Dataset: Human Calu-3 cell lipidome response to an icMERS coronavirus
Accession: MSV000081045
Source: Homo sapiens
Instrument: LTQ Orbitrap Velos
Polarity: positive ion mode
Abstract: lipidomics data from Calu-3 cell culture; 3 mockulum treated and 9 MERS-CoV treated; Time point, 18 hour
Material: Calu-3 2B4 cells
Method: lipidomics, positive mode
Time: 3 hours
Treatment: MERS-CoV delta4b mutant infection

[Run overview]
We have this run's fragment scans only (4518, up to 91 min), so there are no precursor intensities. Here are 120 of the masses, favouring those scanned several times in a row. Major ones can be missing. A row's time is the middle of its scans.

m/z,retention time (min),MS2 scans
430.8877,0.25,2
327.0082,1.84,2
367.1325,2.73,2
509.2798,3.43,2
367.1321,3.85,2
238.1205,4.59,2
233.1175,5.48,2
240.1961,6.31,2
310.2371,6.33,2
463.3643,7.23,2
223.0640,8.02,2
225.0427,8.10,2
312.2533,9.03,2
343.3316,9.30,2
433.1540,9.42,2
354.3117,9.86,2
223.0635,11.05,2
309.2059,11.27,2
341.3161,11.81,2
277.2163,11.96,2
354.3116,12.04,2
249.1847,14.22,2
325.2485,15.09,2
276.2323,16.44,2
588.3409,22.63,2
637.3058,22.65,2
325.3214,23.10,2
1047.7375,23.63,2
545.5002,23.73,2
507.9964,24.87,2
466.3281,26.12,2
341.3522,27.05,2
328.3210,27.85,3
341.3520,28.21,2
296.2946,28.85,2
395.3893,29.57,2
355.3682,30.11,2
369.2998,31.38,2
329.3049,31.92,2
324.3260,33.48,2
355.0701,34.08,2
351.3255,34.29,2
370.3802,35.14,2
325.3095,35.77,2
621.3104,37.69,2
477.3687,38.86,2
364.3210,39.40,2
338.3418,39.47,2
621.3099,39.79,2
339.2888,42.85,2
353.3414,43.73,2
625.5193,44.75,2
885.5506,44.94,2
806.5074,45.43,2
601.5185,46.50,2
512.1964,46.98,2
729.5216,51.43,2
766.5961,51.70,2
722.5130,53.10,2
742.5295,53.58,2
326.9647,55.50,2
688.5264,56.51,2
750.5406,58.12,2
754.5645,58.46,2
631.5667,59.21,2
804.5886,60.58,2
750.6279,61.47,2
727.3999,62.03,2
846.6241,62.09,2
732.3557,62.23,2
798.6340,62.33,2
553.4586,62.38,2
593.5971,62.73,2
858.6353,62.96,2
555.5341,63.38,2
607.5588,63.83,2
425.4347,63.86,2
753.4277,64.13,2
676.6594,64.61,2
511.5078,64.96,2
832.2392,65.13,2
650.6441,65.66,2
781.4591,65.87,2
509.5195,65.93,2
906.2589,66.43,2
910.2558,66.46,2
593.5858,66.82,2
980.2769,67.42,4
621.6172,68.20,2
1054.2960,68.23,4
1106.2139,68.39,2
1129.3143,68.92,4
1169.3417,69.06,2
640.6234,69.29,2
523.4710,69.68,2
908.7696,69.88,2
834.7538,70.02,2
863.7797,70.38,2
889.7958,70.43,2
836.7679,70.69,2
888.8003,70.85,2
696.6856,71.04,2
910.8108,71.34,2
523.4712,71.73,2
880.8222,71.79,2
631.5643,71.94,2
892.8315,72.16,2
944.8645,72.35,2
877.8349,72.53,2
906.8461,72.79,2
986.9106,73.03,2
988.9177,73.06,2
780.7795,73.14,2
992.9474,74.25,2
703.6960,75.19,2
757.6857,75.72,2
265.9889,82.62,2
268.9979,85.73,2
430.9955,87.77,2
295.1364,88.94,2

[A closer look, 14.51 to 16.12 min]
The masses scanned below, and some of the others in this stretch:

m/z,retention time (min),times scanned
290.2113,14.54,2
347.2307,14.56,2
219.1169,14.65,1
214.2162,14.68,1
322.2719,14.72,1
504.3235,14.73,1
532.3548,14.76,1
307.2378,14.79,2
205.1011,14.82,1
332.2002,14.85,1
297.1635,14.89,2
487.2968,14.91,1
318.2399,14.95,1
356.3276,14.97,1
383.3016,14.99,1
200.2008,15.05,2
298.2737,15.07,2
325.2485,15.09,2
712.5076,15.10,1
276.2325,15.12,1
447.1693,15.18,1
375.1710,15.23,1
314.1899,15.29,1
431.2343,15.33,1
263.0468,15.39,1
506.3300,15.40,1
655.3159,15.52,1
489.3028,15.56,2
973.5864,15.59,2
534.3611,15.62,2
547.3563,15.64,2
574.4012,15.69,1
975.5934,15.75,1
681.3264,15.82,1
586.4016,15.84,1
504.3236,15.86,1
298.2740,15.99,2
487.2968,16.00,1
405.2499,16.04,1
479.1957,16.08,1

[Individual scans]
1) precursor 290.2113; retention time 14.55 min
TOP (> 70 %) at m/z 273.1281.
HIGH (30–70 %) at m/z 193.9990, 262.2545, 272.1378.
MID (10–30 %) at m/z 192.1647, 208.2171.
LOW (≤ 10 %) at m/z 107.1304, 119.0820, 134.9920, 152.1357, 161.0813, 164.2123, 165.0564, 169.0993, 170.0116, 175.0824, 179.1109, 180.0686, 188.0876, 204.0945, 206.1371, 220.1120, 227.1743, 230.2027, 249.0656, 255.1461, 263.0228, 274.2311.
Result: Tentative composition C18H28NO2+. Much of the strong signal is not assigned to this ion.

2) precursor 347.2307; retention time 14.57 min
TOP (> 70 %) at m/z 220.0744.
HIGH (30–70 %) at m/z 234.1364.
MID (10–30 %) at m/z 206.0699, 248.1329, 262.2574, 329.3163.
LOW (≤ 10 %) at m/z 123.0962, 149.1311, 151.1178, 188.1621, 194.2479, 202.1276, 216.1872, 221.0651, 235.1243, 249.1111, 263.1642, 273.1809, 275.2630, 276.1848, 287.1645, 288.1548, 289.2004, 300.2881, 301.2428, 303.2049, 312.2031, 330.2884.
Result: Tentative composition C18H32N2NaO3+. This ion alone may not settle the call. Much of the strong signal is not assigned to this ion.

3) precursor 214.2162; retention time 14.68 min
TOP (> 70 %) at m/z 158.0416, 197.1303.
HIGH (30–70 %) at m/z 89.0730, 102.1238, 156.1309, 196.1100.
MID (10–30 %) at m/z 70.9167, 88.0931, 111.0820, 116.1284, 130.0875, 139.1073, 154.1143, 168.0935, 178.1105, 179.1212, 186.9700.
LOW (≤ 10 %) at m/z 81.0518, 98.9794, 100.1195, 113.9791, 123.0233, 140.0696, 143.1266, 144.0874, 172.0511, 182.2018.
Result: Tentative composition C13H28NO+. This scan alone may not settle the call.

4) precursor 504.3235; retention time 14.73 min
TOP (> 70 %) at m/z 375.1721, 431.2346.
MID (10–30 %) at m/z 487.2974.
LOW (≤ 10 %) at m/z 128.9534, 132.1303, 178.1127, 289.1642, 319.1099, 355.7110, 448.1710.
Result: Tentative composition C29H47NO4P+.
Fragment ions:
- 319.1099 C17H20O4P+ (loss of C12H27N)
- 375.1721 C21H28O4P+ (loss of C8H19N)
- 431.2346 C25H36O4P+ (loss of C4H11N)
- 487.2974 C29H44O4P+ (loss of NH3)
Possible structures for C29H43O4P [M+NH4]+ (probability):
- 0.47 CC(C)(C)c1cc2c(c(C(C)(C)C)c1)OP(=O)(O)Oc1c(cc(C(C)(C)C)cc1C(C)(C)C)C2
- 0.53 none of these

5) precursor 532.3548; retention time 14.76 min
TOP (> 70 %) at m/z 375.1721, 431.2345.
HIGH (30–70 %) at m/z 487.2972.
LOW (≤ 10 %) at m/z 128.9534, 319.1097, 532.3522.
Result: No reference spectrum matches. Formula candidates: C31H51NO4P+ 0.35. Neutral losses: C2H7N to 487.2972.

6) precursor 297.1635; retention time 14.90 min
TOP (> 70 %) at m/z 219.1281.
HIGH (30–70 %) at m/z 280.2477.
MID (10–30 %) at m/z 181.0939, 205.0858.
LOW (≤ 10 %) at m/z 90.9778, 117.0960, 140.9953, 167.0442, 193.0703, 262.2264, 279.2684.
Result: The ion is C23H21+. This scan alone may not settle the call. Much of the strong signal is not assigned to this ion.

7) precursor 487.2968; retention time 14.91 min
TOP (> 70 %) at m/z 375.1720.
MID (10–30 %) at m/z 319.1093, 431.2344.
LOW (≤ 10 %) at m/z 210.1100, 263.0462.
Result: [M+H]+ of C29H43O4P; best candidate, uncertain: CC(C)(C)c1cc2c(c(C(C)(C)C)c1)OP(=O)(O)Oc1c(cc(C(C)(C)C)cc1C(C)(C)C)C2. Class: Organic phosphoric acids and derivatives.
Fragment ions:
- 319.1093 C17H20O4P+ (loss of C12H24)
- 375.1720 C21H28O4P+ (loss of C8H16)
- 431.2344 C25H36O4P+ (loss of C4H8)
Possible structures for C29H43O4P [M+H]+ (probability):
- 0.53 CC(C)(C)c1cc2c(c(C(C)(C)C)c1)OP(=O)(O)Oc1c(cc(C(C)(C)C)cc1C(C)(C)C)C2
- 0.04 CC(C)(C)c1ccc2c(C(C)(C)C)c1Cc1c(C(C)(C)C)ccc(c1C(C)(C)C)OP(=O)(O)O2
- 0.04 COP1(=O)Oc2c(cc(C(C)(C)C)cc2C(C)(C)C)-c2cc(C(C)(C)C)cc(C(C)(C)C)c2O1
- 0.04 CC(C)(C)c1cc2c(c(C(C)(C)C)c1)Cc1c(cc(C(C)(C)C)cc1C(C)(C)C)OP(=O)(O)O2
- 0.35 none of these

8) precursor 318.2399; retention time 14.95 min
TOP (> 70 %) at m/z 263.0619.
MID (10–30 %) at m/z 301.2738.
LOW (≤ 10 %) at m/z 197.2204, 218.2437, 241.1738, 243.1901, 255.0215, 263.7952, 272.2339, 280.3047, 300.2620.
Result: The ion is C18H33NNaO2+. This ion alone may not settle the call.

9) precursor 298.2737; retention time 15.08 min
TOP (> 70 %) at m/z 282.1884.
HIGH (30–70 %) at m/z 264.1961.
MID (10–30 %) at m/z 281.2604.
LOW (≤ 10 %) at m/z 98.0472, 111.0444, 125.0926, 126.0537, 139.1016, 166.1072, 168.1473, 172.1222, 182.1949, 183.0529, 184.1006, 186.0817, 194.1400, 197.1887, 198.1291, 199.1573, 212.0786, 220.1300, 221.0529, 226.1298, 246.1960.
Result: Tentative composition C18H36NO2+. Much of the strong signal is not assigned to this ion.

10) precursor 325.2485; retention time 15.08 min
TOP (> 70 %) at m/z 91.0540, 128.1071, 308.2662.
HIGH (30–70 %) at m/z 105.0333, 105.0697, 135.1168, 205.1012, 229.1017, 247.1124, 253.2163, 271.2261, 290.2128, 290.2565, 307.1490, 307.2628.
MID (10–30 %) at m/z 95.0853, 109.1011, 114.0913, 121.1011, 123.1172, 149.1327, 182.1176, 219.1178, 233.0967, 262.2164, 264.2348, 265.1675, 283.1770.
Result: Tentative composition C18H33N2O3+. This scan alone may not settle the call.
Fragment ions:
- 91.0540 C7H7+
- 95.0853 C7H11+
- 105.0333 C7H5O+
- 105.0697 C8H9+
- 109.1011 C8H13+
- 114.0913 C6H12NO+
- 121.1011 C9H13+
- 123.1172 C9H15+
- 128.1071 C7H14NO+ (loss of C11H19NO2)
- 135.1168 C10H15+ (loss of C8H18N2O3)
- 149.1327 C11H17+ (loss of C7H16N2O3)
- 182.1176 C10H16NO2+ (loss of C8H17NO)
- 253.2163 C16H29O2+ (loss of C2H4N2O)
- 262.2164 C17H28NO+ (loss of CH5NO2)
- 265.1675 C15H23NO3+•
- 271.2261 C16H31O3+ (loss of C2H2N2)

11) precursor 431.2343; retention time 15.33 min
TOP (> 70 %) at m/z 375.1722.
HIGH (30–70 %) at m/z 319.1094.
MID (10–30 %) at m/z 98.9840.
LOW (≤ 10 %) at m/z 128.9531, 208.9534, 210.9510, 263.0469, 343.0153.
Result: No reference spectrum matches. Formula candidates: C25H36O4P+ 0.37. Neutral losses: C4H8 to 375.1722.

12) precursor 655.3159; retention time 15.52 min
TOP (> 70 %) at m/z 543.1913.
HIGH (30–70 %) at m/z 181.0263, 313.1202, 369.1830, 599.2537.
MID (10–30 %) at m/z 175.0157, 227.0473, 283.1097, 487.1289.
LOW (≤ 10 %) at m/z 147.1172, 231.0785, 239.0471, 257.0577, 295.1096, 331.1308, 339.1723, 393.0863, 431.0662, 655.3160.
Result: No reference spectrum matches. Formula candidates: C33H53O9P2+ 0.27. Neutral losses: C4H8 to 599.2537.

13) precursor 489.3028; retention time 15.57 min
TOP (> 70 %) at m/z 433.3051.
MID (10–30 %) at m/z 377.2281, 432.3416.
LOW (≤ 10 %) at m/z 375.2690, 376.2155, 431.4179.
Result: Tentative composition C29H44O4P+. The selected precursor is its M+2 isotope peak.

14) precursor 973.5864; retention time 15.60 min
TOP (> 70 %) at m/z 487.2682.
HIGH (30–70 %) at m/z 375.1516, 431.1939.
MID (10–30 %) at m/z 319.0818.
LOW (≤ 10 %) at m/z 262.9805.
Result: Tentative composition C58H87O8P2+. This scan alone may not settle the call.

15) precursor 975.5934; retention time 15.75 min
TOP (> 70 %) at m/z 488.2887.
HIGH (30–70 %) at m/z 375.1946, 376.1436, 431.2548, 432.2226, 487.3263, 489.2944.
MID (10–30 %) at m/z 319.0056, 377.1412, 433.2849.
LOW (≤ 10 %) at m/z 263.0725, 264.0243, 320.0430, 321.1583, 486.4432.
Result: Tentative composition C58H87O8P2+. The selected precursor is its M+2 isotope peak.

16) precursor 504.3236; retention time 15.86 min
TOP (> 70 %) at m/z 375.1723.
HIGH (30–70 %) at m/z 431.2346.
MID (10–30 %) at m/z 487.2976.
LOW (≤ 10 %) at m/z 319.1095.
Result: Tentative composition C29H47NO4P+.
Fragment ions:
- 319.1095 C17H20O4P+ (loss of C12H27N)
- 375.1723 C21H28O4P+ (loss of C8H19N)
- 431.2346 C25H36O4P+ (loss of C4H11N)
- 487.2976 C29H44O4P+ (loss of NH3)
Possible structures for C29H43O4P [M+NH4]+ (probability):
- 0.47 CC(C)(C)c1cc2c(c(C(C)(C)C)c1)OP(=O)(O)Oc1c(cc(C(C)(C)C)cc1C(C)(C)C)C2
- 0.53 none of these

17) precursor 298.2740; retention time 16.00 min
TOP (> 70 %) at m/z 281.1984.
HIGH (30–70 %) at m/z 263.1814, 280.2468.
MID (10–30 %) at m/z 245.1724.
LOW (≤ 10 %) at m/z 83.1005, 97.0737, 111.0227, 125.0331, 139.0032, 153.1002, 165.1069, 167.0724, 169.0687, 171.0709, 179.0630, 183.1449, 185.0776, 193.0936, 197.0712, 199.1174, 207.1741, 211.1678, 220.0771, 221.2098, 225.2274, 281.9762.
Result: Tentative composition C18H36NO2+. Much of the strong signal is not assigned to this ion.

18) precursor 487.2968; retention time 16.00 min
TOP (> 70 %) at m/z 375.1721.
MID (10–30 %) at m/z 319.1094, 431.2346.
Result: [M+H]+ of C29H43O4P; best candidate, uncertain: CC(C)(C)c1cc2c(c(C(C)(C)C)c1)OP(=O)(O)Oc1c(cc(C(C)(C)C)cc1C(C)(C)C)C2. Class: Organic phosphoric acids and derivatives.
Fragment ions:
- 319.1094 C17H20O4P+ (loss of C12H24)
- 375.1721 C21H28O4P+ (loss of C8H16)
- 431.2346 C25H36O4P+ (loss of C4H8)
Possible structures for C29H43O4P [M+H]+ (probability):
- 0.53 CC(C)(C)c1cc2c(c(C(C)(C)C)c1)OP(=O)(O)Oc1c(cc(C(C)(C)C)cc1C(C)(C)C)C2
- 0.04 CC(C)(C)c1ccc2c(C(C)(C)C)c1Cc1c(C(C)(C)C)ccc(c1C(C)(C)C)OP(=O)(O)O2
- 0.04 COP1(=O)Oc2c(cc(C(C)(C)C)cc2C(C)(C)C)-c2cc(C(C)(C)C)cc(C(C)(C)C)c2O1
- 0.04 CC(C)(C)c1cc2c(c(C(C)(C)C)c1)Cc1c(cc(C(C)(C)C)cc1C(C)(C)C)OP(=O)(O)O2
- 0.35 none of these

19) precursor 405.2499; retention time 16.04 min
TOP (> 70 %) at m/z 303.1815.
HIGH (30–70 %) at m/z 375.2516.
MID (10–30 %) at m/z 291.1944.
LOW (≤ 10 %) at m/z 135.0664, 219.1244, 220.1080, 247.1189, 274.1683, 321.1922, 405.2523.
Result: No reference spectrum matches. Formula candidates: C21H33N4O4+ 0.33.

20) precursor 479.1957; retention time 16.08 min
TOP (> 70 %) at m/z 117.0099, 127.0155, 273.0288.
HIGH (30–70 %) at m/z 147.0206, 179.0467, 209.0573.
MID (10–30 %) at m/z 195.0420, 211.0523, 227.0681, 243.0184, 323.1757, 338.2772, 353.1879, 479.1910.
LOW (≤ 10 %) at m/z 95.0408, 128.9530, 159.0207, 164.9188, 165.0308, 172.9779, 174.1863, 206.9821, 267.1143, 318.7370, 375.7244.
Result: C21H37O8P2+; most likely C21H36O8P2 as [M+H]+. No structure assigned.
Fragment ions:
- 127.0155 C2H8O4P+
- 147.0206 C5H8O3P+
- 159.0207 C6H8O3P+
- 165.0308 C5H10O4P+
- 179.0467 C6H12O4P+
- 195.0420 C6H12O5P+
- 206.9821 C2H9O7P2+
- 209.0573 C7H14O5P+
- 211.0523 C10H12O3P+
- 243.0184 C6H13O6P2+
- 267.1143 C14H20O3P+
- 273.0288 C7H15O7P2+
- 353.1879 C19H30O4P+ (loss of C2H7O4P)
- 479.1910 C21H37O8P2+ (precursor)
Possible structures for C21H36O8P2 [M+H]+ (probability):
- 0.13 COP(=O)(OC)OCC1(CO)COP(Oc2ccc(C(C)(C)C)cc2C(C)(C)C)OC1 (in silico)
- 0.87 none of these

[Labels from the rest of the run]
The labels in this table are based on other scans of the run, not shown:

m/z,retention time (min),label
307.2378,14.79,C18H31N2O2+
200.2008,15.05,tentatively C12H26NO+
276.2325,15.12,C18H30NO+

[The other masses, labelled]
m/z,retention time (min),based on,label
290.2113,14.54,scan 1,tentatively C18H28NO2+ (the spectrum may be mixed)
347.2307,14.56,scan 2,tentatively C18H32N2NaO3+ (the spectrum may be mixed)
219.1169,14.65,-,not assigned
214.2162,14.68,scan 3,tentatively C13H28NO+
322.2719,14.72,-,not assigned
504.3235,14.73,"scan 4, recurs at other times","tentatively C29H47NO4P+ (perhaps background, or a peak's tail)"
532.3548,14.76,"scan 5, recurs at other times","not assigned (perhaps background, or a peak's tail)"
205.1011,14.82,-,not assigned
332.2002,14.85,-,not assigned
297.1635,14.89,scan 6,probably C23H21+ (the spectrum may be mixed)
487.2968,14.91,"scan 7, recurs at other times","tentatively CC(C)(C)c1cc2c(c(C(C)(C)C)c1)OP(=O)(O)Oc1c(cc(C(C)(C)C)cc1C(C)(C)C)C2, C29H43O4P [M+H]+, usually a lab contaminant (perhaps background, or a peak's tail)"
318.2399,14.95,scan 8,probably C18H33NNaO2+
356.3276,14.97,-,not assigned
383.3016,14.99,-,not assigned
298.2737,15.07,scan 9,tentatively C18H36NO2+ (the spectrum may be mixed)
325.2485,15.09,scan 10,tentatively C18H33N2O3+
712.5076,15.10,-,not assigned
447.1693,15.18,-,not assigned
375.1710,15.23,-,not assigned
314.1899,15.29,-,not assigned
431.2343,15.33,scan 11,not assigned
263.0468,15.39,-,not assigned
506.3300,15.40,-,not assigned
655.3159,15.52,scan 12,not assigned
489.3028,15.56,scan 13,perhaps an isotope peak of C29H44O4P+
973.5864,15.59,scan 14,tentatively C58H87O8P2+
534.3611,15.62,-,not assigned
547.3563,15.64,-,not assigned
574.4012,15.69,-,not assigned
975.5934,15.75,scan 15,perhaps an isotope peak of C58H87O8P2+
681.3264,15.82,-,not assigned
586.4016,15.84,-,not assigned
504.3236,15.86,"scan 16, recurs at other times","tentatively C29H47NO4P+ (perhaps background, or a peak's tail)"
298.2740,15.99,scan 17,tentatively C18H36NO2+ (the spectrum may be mixed)
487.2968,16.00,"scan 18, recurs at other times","tentatively CC(C)(C)c1cc2c(c(C(C)(C)C)c1)OP(=O)(O)Oc1c(cc(C(C)(C)C)cc1C(C)(C)C)C2, C29H43O4P [M+H]+, usually a lab contaminant (perhaps background, or a peak's tail)"
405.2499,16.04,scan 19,not assigned
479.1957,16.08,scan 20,probably C21H36O8P2 [M+H]+